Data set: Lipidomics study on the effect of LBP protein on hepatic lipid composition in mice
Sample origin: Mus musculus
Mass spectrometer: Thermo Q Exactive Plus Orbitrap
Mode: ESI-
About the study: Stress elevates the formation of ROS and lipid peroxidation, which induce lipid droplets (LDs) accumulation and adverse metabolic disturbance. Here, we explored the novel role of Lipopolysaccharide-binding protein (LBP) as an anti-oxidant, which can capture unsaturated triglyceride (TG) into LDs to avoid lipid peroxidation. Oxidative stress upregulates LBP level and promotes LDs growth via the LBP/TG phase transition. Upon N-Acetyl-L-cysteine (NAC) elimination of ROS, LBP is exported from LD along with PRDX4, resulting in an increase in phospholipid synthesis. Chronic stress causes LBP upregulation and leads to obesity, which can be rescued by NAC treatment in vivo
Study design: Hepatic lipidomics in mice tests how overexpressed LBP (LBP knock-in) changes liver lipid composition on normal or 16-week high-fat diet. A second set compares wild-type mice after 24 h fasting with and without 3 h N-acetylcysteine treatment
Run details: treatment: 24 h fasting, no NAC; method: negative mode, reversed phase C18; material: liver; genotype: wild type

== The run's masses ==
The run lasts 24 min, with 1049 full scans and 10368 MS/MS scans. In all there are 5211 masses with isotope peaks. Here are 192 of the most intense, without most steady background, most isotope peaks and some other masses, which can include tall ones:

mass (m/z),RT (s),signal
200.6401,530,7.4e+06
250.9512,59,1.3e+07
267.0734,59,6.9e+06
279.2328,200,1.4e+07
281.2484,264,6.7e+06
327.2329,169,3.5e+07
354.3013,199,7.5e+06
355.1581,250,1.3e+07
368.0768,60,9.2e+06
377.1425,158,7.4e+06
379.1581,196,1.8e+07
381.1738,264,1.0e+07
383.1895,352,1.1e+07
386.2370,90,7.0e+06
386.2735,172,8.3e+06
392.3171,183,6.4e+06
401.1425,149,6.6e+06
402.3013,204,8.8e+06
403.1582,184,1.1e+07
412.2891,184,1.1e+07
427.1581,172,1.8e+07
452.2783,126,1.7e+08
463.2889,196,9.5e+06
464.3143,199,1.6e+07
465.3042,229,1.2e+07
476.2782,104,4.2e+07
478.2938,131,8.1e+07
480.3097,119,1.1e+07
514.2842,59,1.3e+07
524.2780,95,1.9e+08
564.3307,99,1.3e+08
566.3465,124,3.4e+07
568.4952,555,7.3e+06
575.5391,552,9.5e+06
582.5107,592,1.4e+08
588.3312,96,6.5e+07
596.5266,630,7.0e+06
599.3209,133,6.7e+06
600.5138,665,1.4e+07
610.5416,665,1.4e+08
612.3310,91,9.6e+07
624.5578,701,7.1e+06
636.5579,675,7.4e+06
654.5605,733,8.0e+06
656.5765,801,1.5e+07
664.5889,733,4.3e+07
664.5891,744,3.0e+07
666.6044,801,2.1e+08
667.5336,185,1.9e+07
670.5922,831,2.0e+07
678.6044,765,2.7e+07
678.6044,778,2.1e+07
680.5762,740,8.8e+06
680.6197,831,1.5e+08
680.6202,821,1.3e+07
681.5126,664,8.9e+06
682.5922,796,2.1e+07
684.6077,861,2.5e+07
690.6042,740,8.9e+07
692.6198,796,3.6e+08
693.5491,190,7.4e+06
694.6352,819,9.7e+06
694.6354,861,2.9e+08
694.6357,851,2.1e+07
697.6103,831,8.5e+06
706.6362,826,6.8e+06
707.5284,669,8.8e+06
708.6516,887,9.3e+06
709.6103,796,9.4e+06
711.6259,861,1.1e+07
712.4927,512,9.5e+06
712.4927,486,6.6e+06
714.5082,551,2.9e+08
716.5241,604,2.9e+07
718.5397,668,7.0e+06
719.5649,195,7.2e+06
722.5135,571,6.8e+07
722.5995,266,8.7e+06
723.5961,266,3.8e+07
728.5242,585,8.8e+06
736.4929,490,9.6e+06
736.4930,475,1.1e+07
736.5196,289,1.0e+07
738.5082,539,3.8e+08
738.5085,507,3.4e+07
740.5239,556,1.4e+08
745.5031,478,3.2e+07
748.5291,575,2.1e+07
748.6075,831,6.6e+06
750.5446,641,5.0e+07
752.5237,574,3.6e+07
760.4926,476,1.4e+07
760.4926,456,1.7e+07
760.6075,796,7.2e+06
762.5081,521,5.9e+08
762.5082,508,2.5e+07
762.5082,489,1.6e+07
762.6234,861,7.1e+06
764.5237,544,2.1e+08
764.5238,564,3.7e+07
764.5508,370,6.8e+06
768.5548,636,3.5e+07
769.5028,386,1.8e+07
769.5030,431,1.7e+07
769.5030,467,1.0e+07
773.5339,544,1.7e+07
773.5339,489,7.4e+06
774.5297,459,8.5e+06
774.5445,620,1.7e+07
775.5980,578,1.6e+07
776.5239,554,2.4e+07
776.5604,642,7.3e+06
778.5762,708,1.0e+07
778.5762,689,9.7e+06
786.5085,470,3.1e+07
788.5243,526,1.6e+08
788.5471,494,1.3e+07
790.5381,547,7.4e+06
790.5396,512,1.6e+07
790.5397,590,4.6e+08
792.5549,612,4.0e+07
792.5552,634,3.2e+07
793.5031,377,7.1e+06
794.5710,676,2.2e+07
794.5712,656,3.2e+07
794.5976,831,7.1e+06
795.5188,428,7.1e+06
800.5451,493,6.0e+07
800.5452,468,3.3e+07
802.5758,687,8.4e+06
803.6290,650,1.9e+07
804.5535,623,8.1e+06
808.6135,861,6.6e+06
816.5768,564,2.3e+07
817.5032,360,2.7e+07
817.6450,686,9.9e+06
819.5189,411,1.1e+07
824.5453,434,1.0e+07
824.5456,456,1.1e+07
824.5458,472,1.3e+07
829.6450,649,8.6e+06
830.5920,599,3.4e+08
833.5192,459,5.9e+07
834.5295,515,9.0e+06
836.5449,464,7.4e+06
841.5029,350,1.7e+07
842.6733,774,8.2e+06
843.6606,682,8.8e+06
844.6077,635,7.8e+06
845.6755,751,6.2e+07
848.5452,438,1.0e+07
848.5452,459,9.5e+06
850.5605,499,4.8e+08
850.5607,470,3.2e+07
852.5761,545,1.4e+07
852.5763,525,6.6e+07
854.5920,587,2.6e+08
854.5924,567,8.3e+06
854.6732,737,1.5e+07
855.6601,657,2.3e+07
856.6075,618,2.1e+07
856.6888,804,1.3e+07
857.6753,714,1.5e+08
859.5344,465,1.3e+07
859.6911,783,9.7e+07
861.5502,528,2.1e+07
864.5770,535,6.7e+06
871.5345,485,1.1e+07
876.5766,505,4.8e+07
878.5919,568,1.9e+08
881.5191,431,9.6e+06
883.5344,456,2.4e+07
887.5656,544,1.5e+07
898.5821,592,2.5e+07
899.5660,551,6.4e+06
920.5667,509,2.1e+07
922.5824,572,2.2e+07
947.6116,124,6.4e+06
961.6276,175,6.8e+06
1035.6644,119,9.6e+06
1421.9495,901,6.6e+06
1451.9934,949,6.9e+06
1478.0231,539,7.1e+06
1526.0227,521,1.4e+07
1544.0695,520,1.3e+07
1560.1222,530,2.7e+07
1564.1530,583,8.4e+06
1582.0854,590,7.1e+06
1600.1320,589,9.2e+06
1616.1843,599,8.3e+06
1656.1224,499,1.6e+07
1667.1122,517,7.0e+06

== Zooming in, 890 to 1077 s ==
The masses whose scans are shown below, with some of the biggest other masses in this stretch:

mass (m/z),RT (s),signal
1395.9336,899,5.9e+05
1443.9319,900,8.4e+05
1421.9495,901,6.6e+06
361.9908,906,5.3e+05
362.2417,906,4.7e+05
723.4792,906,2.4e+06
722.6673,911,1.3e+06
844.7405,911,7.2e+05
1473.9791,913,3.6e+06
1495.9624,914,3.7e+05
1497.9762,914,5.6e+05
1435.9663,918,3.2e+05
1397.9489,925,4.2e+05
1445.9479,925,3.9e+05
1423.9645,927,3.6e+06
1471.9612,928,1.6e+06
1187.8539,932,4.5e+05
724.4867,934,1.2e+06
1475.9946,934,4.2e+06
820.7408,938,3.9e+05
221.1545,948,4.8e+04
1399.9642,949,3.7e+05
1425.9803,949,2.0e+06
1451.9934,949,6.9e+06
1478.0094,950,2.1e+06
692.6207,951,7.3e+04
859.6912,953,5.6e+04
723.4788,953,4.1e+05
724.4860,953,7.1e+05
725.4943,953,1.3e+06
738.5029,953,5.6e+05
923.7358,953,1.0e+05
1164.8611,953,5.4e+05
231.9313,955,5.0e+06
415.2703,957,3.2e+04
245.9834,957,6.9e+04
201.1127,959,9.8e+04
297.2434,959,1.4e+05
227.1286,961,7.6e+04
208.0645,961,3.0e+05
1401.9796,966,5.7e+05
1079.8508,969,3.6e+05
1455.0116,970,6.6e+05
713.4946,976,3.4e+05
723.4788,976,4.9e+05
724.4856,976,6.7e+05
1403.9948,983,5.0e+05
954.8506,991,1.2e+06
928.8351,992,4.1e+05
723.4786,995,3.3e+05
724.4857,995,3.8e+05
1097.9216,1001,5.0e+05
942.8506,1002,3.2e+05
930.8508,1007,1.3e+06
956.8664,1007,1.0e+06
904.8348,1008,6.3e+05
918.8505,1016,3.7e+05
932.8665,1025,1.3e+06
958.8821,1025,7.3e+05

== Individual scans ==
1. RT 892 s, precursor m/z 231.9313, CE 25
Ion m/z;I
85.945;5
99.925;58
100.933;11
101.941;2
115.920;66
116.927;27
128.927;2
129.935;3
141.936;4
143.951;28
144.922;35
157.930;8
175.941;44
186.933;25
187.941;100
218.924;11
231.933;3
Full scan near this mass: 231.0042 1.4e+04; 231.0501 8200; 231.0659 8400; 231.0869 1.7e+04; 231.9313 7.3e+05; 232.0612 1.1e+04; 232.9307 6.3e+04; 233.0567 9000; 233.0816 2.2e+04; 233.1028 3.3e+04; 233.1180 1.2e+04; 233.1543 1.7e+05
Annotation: Reads as inorganic or metal-containing ion. Confidence 0.80.

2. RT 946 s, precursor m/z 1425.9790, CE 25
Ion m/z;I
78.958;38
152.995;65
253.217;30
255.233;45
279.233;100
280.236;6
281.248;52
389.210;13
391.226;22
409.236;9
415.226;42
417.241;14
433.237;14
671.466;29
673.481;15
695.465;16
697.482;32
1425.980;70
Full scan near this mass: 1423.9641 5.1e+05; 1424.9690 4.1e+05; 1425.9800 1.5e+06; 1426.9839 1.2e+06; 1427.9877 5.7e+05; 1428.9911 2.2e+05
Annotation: Best ion formula, uncertain: C79H143O17P2-. Confidence 0.69. Likely class: Glycerophospholipids.
Peaks: 152.995 C3H6O5P-; 253.217 C16H29O2-; 255.233 C16H31O2-; 279.233 C18H31O2-; 281.248 C18H33O2-; 389.210 C19H34O6P-; 391.226 C19H36O6P-; 409.236 C19H38O7P-; 415.226 C21H36O6P-; 417.241 C21H38O6P-; 433.237 C21H38O7P-; 1425.980 precursor

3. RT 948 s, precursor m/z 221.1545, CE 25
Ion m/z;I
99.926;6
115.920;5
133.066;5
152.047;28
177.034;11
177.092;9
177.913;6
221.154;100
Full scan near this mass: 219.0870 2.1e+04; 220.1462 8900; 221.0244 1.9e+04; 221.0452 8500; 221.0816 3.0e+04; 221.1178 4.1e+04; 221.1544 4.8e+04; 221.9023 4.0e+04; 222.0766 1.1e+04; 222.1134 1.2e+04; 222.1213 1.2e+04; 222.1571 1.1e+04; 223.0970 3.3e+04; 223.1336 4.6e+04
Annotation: The ion is C14H21O2-. Possibly formed in the source. The spectrum may be mixed.

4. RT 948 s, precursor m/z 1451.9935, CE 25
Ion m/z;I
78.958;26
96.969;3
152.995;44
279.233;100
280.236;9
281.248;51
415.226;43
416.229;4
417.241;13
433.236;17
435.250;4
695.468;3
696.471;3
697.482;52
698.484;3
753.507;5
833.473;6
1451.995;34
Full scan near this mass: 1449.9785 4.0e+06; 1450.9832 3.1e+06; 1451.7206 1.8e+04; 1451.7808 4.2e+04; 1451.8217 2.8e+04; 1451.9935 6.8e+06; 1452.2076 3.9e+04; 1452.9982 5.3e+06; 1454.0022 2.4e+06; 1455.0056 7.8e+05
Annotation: Best ion formula, uncertain: C81H145O17P2-. Confidence 0.66.
Peaks: 152.995 C3H6O5P-; 279.233 C18H31O2-; 281.248 C18H33O2-; 415.226 C21H36O6P-; 417.241 C21H38O6P-; 433.236 C21H38O7P-; 1451.995 precursor

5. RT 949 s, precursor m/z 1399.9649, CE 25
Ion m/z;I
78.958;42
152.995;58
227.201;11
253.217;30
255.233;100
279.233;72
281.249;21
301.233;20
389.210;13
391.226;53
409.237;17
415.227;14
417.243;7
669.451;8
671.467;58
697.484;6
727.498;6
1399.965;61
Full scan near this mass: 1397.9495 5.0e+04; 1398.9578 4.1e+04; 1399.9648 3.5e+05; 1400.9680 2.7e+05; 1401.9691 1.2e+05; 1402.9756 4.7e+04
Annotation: A weak lead: CL 68:4, C77H142O17P2, [M-H]-. Confidence 0.56.
Peaks: 152.995 C3H6O5P-; 227.201 C14H27O2-; 253.217 C16H29O2-; 255.233 C16H31O2-; 279.233 C18H31O2-; 281.249 C18H33O2-; 389.210 C19H34O6P-; 391.226 C19H36O6P-; 409.237 C26H33O4-; 415.227 C28H31O3-; 417.243 C28H33O3-; 1399.965 precursor

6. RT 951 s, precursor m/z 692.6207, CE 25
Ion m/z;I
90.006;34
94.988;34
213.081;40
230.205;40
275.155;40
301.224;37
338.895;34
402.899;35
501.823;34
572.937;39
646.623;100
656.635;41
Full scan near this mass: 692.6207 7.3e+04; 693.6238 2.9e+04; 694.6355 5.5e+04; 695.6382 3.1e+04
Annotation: Best ion formula, uncertain: C43H82NO5-.

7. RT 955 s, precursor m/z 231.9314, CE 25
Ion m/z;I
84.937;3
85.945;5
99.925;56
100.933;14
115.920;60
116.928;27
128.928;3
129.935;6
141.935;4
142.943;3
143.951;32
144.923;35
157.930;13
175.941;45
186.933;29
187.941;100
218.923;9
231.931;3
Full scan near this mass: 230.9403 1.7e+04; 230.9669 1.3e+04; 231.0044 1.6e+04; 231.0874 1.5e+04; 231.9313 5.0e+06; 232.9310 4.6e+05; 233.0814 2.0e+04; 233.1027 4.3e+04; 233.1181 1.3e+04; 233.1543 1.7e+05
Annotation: Reads as inorganic or metal-containing ion. Confidence 0.80.

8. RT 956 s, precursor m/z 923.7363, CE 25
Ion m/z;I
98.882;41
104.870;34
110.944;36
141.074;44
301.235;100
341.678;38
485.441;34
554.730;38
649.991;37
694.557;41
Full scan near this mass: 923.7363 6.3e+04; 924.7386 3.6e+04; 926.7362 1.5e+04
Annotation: The ion is C58H99O8-. A better scan would help confirm this. Much of the strong signal is not assigned to this ion.

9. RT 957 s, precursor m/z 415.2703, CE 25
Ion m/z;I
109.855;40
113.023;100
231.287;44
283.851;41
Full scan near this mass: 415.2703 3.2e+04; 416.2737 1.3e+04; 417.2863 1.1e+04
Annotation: Best ion formula, uncertain: C22H39O7-. Much of the strong signal is not assigned to this ion.

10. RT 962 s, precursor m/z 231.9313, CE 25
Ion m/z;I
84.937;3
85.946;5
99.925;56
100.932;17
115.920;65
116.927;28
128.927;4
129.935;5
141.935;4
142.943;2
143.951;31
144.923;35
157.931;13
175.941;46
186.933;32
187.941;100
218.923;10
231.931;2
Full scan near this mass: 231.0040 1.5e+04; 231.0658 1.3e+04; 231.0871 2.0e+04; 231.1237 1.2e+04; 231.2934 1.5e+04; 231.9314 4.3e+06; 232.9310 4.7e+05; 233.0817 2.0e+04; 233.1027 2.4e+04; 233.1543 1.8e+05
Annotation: Reads as inorganic or metal-containing ion. Confidence 0.80.

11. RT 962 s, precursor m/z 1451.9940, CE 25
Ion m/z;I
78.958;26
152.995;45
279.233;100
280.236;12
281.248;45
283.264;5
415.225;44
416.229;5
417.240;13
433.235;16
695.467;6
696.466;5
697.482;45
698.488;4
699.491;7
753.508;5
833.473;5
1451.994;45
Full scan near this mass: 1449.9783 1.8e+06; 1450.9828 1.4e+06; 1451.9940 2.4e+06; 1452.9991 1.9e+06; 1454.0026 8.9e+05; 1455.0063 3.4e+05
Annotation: Best ion formula, uncertain: C81H145O17P2-. Confidence 0.66.
Peaks: 152.995 C3H6O5P-; 279.233 C18H31O2-; 281.248 C18H33O2-; 283.264 C18H35O2-; 415.225 C21H36O6P-; 417.240 C21H38O6P-; 433.235 C21H38O7P-; 1451.994 precursor

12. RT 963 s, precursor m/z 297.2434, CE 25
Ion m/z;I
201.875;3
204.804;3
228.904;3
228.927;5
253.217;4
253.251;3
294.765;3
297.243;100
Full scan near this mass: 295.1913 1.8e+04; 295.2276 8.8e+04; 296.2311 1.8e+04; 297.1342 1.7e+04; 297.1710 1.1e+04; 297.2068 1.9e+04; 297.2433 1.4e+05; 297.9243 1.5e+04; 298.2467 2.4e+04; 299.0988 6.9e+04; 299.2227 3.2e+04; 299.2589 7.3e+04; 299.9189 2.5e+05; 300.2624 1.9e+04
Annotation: Best ion formula, uncertain: C18H33O3-. A better scan would help confirm this.

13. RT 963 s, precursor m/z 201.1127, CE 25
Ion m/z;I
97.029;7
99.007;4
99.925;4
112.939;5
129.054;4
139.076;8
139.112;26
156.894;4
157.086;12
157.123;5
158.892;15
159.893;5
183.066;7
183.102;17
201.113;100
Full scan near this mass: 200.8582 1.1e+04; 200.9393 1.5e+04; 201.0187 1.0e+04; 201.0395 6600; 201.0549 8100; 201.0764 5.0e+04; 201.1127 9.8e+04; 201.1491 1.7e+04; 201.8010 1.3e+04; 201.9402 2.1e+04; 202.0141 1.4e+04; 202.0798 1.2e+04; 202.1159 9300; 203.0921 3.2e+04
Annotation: Precursor loses H2O to 183.102. No confident formula. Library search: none. The spectrum may be mixed.

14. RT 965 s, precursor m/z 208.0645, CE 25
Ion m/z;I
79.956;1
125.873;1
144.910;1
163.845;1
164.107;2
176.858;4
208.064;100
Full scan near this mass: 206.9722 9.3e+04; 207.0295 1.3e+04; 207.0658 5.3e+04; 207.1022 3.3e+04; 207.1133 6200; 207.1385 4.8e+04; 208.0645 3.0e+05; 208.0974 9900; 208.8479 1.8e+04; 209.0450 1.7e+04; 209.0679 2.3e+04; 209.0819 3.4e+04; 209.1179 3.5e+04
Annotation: Reads as inorganic or metal-containing ion. A better scan would help confirm this. Confidence 0.78.

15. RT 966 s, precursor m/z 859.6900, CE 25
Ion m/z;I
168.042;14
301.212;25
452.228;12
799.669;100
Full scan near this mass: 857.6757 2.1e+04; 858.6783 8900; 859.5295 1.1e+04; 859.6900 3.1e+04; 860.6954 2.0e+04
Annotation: Likely the lipid SM 42:1;O2 (C47H95N2O6P, [M+HCOO]-). Confidence 0.87.
Peaks: 168.042 C8H8O4-•; 799.669 C46H92N2O6P- (C2H4O2 lost)

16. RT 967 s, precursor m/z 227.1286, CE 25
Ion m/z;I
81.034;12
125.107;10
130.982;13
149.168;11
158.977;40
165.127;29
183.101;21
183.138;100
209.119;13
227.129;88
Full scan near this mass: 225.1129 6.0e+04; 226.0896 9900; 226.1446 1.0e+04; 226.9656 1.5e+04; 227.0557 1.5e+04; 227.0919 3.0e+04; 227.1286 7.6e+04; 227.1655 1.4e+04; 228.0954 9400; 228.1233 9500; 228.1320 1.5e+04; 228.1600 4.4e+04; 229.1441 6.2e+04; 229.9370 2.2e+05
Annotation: A weak lead: FA 12:2;O2, C12H20O4, [M-H]-. Confidence 0.52.
Peaks: 81.034 C5H5O-; 165.127 C11H17O- (CH2O3 lost); 183.138 C11H19O2- (CO2 lost); 209.119 C12H17O3- (H2O lost); 227.129 precursor

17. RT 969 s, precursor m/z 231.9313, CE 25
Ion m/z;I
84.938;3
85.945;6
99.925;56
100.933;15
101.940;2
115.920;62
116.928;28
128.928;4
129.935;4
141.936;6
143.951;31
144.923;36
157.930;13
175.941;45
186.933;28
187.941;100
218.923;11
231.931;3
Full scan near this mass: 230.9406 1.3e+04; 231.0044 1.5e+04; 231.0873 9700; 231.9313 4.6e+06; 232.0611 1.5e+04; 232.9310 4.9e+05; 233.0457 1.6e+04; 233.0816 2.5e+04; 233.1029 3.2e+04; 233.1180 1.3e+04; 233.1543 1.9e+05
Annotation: Reads as inorganic or metal-containing ion. Confidence 0.80.

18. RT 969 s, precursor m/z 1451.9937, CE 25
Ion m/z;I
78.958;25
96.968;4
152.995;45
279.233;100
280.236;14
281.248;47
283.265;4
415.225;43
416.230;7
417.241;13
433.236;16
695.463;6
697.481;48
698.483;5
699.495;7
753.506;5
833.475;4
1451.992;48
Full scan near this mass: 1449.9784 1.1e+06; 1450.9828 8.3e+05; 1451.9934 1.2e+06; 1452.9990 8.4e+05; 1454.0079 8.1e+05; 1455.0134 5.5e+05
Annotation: Best ion formula, uncertain: C81H145O17P2-. Confidence 0.66.
Peaks: 152.995 C3H6O5P-; 279.233 C18H31O2-; 281.248 C18H33O2-; 283.265 C18H35O2-; 415.225 C21H36O6P-; 417.241 C21H38O6P-; 433.236 C21H38O7P-; 1451.992 precursor

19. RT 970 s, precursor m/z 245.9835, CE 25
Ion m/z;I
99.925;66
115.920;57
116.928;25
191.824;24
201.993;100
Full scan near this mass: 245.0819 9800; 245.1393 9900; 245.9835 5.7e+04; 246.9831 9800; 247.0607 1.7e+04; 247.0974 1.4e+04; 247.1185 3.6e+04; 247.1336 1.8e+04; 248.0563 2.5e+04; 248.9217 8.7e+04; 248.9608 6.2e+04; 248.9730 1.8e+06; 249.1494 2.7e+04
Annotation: Reads as inorganic or metal-containing ion. Confidence 0.80.

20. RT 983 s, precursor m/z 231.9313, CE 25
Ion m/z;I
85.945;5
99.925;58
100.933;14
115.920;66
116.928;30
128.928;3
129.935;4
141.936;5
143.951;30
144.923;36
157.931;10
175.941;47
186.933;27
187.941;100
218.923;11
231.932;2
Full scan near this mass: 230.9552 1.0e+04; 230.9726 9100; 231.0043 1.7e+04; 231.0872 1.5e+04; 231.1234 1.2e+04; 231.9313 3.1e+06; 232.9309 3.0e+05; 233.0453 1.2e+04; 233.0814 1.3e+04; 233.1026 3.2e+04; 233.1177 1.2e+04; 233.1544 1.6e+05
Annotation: Reads as inorganic or metal-containing ion. Confidence 0.80.

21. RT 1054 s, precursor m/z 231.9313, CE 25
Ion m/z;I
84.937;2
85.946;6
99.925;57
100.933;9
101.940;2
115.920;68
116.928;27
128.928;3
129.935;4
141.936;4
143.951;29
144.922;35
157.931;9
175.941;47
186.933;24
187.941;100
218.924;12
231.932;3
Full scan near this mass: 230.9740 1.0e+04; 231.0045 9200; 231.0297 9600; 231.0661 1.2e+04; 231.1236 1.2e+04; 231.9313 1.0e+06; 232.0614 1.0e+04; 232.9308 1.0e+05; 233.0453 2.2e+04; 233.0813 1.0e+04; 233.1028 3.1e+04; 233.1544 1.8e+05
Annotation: Reads as inorganic or metal-containing ion. Confidence 0.80.

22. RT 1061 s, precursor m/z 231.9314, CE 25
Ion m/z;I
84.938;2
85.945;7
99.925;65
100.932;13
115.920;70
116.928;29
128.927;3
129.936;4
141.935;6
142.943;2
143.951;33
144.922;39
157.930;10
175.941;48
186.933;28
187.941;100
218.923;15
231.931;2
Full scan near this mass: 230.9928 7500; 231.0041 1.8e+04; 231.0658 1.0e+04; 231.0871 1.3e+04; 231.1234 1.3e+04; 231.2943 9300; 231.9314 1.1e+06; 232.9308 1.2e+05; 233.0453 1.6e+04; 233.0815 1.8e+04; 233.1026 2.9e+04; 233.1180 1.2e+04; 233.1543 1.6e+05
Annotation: Reads as inorganic or metal-containing ion. Confidence 0.80.

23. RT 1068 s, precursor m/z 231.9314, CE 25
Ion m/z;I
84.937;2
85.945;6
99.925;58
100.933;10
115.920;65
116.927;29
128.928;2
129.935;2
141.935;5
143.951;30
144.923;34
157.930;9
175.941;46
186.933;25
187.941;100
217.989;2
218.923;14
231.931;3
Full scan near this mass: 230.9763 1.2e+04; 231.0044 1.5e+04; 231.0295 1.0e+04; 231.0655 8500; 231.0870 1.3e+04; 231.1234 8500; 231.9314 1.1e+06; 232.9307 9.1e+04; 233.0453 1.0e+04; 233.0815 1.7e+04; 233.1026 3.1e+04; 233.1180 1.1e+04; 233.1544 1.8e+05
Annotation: Reads as inorganic or metal-containing ion. Confidence 0.80.

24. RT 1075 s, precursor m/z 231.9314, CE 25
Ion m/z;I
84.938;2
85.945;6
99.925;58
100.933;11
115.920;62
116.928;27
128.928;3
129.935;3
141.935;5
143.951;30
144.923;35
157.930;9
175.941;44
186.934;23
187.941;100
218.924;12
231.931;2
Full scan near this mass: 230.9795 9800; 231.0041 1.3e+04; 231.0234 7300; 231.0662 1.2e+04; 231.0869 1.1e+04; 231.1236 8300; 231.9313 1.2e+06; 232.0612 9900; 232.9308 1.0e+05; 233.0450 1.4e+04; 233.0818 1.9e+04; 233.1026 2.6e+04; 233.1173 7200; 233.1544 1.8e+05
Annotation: Reads as inorganic or metal-containing ion. Confidence 0.80.

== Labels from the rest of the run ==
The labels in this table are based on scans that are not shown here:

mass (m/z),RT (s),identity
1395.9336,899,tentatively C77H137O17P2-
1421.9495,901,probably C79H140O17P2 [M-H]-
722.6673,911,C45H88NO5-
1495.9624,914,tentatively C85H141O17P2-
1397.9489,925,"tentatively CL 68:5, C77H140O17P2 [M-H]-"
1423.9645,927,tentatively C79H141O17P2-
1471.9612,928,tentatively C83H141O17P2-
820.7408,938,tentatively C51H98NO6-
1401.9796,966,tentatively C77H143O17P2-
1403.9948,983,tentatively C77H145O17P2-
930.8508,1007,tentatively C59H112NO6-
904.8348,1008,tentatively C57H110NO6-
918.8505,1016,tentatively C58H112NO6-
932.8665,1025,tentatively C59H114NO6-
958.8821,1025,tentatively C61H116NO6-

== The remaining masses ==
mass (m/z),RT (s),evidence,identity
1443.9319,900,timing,probably [M+Na-2H]- of the molecule that gives 1421.9495 (C79H140O17P2)
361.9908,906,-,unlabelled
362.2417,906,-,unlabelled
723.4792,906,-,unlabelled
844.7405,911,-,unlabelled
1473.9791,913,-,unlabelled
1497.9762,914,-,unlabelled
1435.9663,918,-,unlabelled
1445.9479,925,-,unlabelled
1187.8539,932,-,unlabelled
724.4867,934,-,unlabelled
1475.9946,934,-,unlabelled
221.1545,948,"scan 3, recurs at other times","probably C14H21O2- (the spectrum may be mixed) (perhaps background, or a peak's tail)"
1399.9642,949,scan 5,"tentatively CL 68:4, C77H142O17P2 [M-H]-"
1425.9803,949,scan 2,tentatively C79H143O17P2-
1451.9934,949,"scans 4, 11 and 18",tentatively C81H145O17P2-
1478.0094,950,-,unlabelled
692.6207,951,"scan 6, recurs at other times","tentatively C43H82NO5- (perhaps background, or a peak's tail)"
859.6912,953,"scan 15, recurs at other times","likely SM 42:1;O2, C47H95N2O6P [M+HCOO]- (perhaps background, or a peak's tail)"
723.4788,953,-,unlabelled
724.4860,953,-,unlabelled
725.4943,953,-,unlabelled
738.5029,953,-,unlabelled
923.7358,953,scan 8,probably C58H99O8- (the spectrum may be mixed)
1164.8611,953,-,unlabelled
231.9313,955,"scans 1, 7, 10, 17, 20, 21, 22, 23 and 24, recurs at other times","probably an inorganic or metal-containing ion (perhaps background, or a peak's tail)"
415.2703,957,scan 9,tentatively C22H39O7- (the spectrum may be mixed)
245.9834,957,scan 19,probably an inorganic or metal-containing ion
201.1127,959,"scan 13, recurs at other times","unlabelled (perhaps background, or a peak's tail)"
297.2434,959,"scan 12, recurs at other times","tentatively C18H33O3- (perhaps background, or a peak's tail)"
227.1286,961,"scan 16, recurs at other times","tentatively FA 12:2;O2, C12H20O4 [M-H]- (perhaps background, or a peak's tail)"
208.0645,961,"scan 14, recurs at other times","probably an inorganic or metal-containing ion (perhaps background, or a peak's tail)"
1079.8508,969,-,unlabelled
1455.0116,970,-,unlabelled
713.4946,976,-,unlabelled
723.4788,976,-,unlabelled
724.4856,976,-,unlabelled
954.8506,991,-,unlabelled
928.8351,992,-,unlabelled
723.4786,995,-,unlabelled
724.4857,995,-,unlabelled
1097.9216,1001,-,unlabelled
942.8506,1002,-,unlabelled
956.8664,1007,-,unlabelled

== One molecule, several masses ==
- At 901 s, 2 masses probably come from one molecule, C79H140O17P2: 1421.9495 [M-H]- and 1443.9319 [M+Na-2H]-.